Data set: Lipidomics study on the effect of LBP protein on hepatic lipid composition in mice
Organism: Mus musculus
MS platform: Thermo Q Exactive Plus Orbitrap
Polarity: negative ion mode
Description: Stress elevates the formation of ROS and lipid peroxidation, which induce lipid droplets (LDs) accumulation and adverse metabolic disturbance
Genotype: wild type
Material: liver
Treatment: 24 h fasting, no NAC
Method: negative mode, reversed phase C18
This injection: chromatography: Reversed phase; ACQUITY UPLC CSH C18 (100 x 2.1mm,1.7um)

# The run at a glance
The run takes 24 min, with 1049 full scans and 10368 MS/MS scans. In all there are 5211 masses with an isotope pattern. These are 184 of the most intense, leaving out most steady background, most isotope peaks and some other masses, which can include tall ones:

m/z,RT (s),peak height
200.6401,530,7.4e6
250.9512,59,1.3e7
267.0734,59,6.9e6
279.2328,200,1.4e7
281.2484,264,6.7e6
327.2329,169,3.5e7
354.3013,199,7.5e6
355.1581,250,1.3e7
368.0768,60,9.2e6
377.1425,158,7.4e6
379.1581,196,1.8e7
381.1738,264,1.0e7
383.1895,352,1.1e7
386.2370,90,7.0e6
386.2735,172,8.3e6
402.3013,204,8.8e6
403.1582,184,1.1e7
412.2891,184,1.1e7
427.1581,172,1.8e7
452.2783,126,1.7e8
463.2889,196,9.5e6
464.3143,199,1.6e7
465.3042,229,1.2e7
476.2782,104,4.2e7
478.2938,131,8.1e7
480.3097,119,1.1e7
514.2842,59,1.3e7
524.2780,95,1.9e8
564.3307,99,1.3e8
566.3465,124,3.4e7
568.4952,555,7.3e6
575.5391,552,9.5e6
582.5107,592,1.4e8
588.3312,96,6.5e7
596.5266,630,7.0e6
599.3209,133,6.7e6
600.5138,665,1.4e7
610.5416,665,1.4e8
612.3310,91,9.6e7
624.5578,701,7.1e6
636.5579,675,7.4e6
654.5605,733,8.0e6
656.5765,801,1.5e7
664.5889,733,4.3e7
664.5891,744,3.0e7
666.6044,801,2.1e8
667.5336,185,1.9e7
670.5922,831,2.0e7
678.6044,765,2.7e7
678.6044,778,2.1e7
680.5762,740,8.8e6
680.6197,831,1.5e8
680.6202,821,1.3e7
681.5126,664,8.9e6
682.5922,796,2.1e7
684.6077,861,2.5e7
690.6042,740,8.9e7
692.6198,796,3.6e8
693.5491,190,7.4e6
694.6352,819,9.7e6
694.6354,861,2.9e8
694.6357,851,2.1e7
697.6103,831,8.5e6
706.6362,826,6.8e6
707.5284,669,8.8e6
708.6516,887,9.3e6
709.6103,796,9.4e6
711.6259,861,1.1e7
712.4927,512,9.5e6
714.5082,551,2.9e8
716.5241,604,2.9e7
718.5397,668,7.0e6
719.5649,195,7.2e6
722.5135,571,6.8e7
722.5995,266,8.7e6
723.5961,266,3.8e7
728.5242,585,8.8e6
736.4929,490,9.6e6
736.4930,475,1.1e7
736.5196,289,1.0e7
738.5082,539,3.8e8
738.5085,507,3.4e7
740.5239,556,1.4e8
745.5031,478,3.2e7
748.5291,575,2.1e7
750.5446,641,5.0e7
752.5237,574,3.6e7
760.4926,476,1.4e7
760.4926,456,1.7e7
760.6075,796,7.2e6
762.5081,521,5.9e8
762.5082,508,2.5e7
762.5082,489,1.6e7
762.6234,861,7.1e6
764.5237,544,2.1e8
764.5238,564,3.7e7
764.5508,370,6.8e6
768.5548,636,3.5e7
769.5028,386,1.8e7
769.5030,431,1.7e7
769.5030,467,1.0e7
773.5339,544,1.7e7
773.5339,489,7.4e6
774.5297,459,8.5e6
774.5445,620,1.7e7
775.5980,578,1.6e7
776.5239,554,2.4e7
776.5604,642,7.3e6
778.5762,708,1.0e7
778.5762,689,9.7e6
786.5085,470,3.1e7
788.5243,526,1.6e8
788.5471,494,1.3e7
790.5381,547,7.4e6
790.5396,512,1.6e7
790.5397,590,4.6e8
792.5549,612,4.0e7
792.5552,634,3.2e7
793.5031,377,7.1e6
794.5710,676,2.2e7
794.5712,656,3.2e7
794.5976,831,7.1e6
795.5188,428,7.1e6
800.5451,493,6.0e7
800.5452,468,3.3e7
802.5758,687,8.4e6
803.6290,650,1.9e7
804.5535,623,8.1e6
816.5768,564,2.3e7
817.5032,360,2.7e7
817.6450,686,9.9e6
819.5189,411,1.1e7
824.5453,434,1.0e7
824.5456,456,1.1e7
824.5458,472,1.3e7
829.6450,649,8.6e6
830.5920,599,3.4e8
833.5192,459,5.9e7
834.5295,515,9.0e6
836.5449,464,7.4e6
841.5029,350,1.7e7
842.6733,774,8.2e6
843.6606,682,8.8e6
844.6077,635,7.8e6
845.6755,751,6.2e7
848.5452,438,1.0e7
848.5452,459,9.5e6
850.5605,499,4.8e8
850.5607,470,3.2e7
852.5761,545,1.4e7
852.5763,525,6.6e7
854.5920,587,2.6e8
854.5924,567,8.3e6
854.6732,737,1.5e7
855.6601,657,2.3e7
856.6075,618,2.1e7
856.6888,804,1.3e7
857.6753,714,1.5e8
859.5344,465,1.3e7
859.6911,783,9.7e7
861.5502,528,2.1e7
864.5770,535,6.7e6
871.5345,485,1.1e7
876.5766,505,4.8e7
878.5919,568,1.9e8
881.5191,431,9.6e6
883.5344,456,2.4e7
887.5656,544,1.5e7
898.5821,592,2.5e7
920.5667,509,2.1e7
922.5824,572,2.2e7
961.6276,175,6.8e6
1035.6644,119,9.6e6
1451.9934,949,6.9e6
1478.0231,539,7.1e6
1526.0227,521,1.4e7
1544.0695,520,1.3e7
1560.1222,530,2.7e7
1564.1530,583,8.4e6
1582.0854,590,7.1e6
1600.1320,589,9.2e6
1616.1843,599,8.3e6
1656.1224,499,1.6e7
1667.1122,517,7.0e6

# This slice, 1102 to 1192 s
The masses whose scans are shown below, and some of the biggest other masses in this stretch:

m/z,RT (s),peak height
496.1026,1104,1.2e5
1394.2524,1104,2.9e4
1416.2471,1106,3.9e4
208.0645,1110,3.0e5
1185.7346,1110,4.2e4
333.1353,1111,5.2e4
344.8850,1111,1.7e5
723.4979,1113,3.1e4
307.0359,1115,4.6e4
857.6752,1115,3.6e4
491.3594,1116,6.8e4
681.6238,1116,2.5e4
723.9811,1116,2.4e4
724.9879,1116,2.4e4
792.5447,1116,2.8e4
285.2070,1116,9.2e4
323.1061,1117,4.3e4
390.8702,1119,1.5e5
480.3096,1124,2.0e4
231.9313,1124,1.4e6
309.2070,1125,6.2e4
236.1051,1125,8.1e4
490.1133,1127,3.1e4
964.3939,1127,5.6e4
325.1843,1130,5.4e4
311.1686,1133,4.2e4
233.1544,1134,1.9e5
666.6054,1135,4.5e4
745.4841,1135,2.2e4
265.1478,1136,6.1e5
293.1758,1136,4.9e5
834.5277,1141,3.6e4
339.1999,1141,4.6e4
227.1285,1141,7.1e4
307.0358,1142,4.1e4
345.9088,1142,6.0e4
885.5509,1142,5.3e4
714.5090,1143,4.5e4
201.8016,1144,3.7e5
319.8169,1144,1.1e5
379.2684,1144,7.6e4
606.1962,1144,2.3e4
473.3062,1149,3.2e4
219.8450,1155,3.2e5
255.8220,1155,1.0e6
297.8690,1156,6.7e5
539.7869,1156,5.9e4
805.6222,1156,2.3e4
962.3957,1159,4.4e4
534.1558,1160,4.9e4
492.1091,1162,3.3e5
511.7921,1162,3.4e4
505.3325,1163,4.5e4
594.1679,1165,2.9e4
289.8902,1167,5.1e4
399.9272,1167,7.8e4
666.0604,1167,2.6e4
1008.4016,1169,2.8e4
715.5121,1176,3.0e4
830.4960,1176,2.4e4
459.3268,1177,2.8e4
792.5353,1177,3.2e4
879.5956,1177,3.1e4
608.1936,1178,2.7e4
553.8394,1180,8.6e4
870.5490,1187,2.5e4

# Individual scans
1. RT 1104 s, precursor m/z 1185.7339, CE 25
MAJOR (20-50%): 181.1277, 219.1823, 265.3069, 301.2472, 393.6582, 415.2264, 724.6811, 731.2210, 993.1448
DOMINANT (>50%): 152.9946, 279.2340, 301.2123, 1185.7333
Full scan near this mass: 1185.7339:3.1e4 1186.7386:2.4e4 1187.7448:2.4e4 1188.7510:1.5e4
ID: Tentative composition C63H111O16P2-. This scan alone may not settle the call.

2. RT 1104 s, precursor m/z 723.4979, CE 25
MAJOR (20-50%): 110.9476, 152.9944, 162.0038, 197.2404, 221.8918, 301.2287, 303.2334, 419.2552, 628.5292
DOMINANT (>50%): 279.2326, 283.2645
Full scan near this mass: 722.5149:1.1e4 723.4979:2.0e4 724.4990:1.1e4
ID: PA 18:0_20:4, C41H73O8P, [M-H]-; phosphatidic acid by its class-specific fragments. Double-bond positions are not determined.
Assigned peaks:
  419.2552 = C21H40O6P-
  303.2334 = C20H31O2-
  283.2645 = C18H35O2-
  279.2326 = C18H31O2-

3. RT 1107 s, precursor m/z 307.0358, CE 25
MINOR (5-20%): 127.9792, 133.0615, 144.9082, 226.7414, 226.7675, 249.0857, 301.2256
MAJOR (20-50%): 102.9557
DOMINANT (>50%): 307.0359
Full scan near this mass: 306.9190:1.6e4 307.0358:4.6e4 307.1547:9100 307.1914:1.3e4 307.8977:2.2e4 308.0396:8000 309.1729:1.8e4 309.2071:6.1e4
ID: Reads as inorganic or metal-containing ion. (p = 0.65)

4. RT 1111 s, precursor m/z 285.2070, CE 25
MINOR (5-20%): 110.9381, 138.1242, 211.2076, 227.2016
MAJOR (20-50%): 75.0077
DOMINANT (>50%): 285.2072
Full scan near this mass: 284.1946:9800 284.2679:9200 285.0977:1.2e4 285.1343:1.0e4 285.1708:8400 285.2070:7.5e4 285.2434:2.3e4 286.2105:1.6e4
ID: Ion C16H29O4-, likely [M-H]- of C16H30O4; structure open. (p = 0.70).
Assigned peaks:
  285.2072 = C16H29O4- precursor
  227.2016 = C14H27O2-
  75.0077 = C2H3O3-
Candidates for C16H30O4 [M-H]-, with the chance of each:
  2-tetradecanoyloxyacetic acid, CCCCCCCCCCCCCC(=O)OCC(=O)O: 0.35
  not listed: 0.65

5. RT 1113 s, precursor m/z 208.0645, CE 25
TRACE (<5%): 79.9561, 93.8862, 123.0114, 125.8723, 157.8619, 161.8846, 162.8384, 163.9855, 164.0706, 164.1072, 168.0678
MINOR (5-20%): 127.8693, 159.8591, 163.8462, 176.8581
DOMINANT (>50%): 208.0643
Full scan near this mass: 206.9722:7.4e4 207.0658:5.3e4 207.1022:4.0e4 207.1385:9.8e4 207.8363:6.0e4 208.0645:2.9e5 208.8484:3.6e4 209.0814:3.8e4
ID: Reads as inorganic or metal-containing ion. (p = 0.80)

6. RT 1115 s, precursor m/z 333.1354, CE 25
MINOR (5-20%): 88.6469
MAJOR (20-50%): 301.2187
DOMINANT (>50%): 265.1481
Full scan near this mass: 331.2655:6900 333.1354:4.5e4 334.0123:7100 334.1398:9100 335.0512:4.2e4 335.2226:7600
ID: Likely Dodecyl sulfate, CCCCCCCCCCCCOS(=O)(=O)O or a close isomer (C12H26O4S, [M-H+HCOONa]-). Another ion of the same compound would help confirm this. (p = 0.74).
Assigned peaks:
  265.1481 = C12H25O4S-

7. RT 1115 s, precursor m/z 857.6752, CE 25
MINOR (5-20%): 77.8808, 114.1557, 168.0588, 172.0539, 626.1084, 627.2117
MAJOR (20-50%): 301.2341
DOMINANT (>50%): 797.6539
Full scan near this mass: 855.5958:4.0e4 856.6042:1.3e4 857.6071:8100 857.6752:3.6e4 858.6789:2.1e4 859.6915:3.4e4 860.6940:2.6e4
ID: Likely the lipid SM 41:2;O2 (C46H91N2O6P, [M+CH3COO]-). (p = 0.72).
Assigned peaks:
  797.6539 = C46H90N2O6P-

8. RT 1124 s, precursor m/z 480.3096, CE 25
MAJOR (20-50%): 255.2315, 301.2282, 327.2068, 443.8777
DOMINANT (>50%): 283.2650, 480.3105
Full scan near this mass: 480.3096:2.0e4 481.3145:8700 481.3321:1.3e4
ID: Tentative composition C23H47NO7P-. May be an in-source fragment.

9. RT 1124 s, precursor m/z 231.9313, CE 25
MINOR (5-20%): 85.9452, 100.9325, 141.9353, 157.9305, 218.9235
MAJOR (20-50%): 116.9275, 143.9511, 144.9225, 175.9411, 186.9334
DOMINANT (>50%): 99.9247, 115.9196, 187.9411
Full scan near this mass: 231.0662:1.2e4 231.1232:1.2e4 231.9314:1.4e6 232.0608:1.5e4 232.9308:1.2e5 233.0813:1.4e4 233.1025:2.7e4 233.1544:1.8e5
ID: Reads as inorganic or metal-containing ion. (p = 0.80)

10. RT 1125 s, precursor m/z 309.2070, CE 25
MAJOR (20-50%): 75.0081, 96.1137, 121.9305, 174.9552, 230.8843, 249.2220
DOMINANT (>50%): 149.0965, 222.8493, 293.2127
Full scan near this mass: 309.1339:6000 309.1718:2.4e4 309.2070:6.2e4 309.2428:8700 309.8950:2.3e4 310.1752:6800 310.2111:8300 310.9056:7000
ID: Tentative composition C18H29O4-. This scan alone may not settle the call.

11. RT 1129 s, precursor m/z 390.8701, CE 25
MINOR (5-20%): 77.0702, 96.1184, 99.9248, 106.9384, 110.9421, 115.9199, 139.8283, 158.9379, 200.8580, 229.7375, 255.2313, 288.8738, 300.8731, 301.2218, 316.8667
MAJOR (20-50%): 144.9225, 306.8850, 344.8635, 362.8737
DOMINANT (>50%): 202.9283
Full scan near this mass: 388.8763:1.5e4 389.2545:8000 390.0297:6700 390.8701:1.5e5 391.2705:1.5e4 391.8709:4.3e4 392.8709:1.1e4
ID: Reads as inorganic or metal-containing ion. (p = 0.80)

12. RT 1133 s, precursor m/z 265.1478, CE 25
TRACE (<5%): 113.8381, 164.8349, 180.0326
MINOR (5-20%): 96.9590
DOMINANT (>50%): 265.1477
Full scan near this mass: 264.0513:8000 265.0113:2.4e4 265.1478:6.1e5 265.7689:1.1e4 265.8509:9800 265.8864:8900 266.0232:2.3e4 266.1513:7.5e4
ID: Tentative composition C12H25O4S-.

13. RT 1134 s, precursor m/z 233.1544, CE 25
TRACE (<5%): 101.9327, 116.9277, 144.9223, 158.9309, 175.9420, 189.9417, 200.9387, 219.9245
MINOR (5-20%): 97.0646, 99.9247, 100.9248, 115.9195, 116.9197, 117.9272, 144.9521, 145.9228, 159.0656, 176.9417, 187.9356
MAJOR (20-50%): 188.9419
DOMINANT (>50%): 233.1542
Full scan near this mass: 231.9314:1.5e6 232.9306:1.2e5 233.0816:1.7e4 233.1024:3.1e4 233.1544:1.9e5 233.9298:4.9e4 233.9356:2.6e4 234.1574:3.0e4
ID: Reads as inorganic or metal-containing ion. (p = 0.80)

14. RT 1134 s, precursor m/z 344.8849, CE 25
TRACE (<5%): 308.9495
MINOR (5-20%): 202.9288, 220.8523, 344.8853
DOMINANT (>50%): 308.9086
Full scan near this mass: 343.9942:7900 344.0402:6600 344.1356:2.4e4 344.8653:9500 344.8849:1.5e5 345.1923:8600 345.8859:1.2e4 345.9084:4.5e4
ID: Reads as inorganic or metal-containing ion. (p = 0.80)

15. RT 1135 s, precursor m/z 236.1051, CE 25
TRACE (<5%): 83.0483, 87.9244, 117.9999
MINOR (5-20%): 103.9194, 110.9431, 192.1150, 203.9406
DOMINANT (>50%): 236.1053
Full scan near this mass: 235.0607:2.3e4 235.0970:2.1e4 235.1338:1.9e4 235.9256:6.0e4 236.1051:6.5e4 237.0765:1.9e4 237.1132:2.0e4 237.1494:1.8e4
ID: Reads as inorganic or metal-containing ion. This scan alone may not settle the call. (p = 0.78) The spectrum may be mixed.

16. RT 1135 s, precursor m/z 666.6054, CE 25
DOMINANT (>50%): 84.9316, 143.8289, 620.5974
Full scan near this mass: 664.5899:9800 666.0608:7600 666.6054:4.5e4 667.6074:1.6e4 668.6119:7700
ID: Tentative composition C41H80NO5-.

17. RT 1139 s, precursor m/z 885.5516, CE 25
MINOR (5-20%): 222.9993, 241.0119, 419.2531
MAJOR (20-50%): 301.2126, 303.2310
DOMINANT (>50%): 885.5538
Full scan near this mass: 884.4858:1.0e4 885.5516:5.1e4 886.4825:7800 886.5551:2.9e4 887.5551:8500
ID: Tentative composition C47H82O13P-.

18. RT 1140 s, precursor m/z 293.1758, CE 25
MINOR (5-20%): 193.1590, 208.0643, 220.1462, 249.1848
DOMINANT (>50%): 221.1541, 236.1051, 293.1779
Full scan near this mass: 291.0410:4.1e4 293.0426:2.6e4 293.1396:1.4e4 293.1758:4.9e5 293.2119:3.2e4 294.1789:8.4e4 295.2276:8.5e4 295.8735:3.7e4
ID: Tentative formulas, best first: C17H25O4-, score 0.91. If C17H25O4-: assigned product ions: 249.1848 C16H25O2-, 221.1541 C14H21O2-, 193.1590 C13H21O-.

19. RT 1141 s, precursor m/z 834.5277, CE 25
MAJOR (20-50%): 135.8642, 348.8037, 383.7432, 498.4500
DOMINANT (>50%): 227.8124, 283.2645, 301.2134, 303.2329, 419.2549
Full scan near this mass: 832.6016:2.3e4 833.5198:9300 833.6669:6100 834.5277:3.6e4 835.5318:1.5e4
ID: Tentative composition C46H77NO10P-. This scan alone may not settle the call.

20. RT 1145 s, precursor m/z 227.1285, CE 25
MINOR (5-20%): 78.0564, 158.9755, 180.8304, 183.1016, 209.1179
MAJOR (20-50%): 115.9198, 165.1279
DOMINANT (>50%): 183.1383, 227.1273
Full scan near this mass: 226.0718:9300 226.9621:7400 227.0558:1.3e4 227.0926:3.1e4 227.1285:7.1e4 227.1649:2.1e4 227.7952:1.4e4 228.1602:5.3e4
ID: Tentatively the lipid FA 12:2;O2 (C12H20O4, [M-H]-). (p = 0.54) The spectrum may be mixed.
Assigned peaks:
  227.1273 = C12H19O4- precursor
  209.1179 = C12H17O3-
  183.1383 = C11H19O2-
  183.1016 = C10H15O3-
  165.1279 = C11H17O-

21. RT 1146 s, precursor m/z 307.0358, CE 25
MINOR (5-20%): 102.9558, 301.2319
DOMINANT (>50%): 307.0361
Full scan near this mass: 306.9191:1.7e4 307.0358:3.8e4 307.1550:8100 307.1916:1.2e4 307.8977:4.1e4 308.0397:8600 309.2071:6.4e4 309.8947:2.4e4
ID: Reads as inorganic or metal-containing ion. This scan alone may not settle the call. (p = 0.78)

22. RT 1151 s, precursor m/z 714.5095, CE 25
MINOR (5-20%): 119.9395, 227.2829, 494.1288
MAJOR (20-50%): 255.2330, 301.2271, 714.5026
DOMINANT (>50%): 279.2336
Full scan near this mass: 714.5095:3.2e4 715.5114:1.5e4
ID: Likely the lipid PE 34:2 (C39H74NO8P, [M-H]-). (p = 0.70).
Assigned peaks:
  714.5026 = C39H73NO8P- precursor
  279.2336 = C18H31O2-
  255.2330 = C16H31O2-

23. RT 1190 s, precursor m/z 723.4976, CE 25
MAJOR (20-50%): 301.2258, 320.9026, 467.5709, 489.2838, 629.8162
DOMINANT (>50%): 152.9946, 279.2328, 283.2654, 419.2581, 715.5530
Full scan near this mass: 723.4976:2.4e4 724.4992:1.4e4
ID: The ion is C41H72O8P-.

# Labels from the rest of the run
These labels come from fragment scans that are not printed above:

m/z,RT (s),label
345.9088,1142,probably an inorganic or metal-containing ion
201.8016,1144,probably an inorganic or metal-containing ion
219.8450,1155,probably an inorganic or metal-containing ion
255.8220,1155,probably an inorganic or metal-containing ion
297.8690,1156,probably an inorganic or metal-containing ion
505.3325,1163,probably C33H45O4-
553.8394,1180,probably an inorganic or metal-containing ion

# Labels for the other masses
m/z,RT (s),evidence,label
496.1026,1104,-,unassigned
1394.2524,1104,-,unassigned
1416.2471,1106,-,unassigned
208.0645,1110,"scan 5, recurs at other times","probably an inorganic or metal-containing ion (perhaps background, or a peak's tail)"
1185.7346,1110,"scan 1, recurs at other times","tentatively C63H111O16P2- (perhaps background, or a peak's tail)"
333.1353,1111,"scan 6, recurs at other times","likely Dodecyl sulfate or an isomer, C12H26O4S [M-H+HCOONa]-, usually a lab contaminant (perhaps background, or a peak's tail)"
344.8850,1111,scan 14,probably an inorganic or metal-containing ion
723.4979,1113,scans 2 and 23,"PA 18:0_20:4, C41H73O8P [M-H]-"
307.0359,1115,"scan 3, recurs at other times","probably an inorganic or metal-containing ion (perhaps background, or a peak's tail)"
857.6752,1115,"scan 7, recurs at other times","likely SM 41:2;O2, C46H91N2O6P [M+CH3COO]- (perhaps background, or a peak's tail)"
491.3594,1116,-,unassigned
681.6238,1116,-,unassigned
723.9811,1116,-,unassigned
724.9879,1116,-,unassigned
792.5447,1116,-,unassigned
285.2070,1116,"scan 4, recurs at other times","probably C16H30O4 [M-H]- (perhaps background, or a peak's tail)"
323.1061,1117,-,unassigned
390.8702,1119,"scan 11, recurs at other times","probably an inorganic or metal-containing ion (perhaps background, or a peak's tail)"
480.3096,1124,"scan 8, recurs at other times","tentatively C23H47NO7P- (perhaps background, or a peak's tail)"
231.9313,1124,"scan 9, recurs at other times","probably an inorganic or metal-containing ion (perhaps background, or a peak's tail)"
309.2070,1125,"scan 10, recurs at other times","tentatively C18H29O4- (perhaps background, or a peak's tail)"
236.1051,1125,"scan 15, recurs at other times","probably an inorganic or metal-containing ion (perhaps background, or a peak's tail)"
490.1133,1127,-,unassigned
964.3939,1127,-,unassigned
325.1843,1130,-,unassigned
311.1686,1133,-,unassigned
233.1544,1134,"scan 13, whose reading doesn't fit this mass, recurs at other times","unassigned (perhaps background, or a peak's tail)"
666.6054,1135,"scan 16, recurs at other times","tentatively C41H80NO5- (perhaps background, or a peak's tail)"
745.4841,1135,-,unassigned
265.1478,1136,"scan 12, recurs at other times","tentatively C12H25O4S- (perhaps background, or a peak's tail)"
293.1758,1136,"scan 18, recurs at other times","unassigned (perhaps background, or a peak's tail)"
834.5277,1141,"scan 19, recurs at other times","tentatively C46H77NO10P- (perhaps background, or a peak's tail)"
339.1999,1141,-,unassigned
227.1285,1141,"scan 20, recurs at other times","tentatively FA 12:2;O2, C12H20O4 [M-H]- (the spectrum may be mixed) (perhaps background, or a peak's tail)"
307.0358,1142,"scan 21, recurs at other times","probably an inorganic or metal-containing ion (perhaps background, or a peak's tail)"
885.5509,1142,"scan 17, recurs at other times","tentatively C47H82O13P- (perhaps background, or a peak's tail)"
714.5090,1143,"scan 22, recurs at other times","likely PE 34:2, C39H74NO8P [M-H]- (perhaps background, or a peak's tail)"
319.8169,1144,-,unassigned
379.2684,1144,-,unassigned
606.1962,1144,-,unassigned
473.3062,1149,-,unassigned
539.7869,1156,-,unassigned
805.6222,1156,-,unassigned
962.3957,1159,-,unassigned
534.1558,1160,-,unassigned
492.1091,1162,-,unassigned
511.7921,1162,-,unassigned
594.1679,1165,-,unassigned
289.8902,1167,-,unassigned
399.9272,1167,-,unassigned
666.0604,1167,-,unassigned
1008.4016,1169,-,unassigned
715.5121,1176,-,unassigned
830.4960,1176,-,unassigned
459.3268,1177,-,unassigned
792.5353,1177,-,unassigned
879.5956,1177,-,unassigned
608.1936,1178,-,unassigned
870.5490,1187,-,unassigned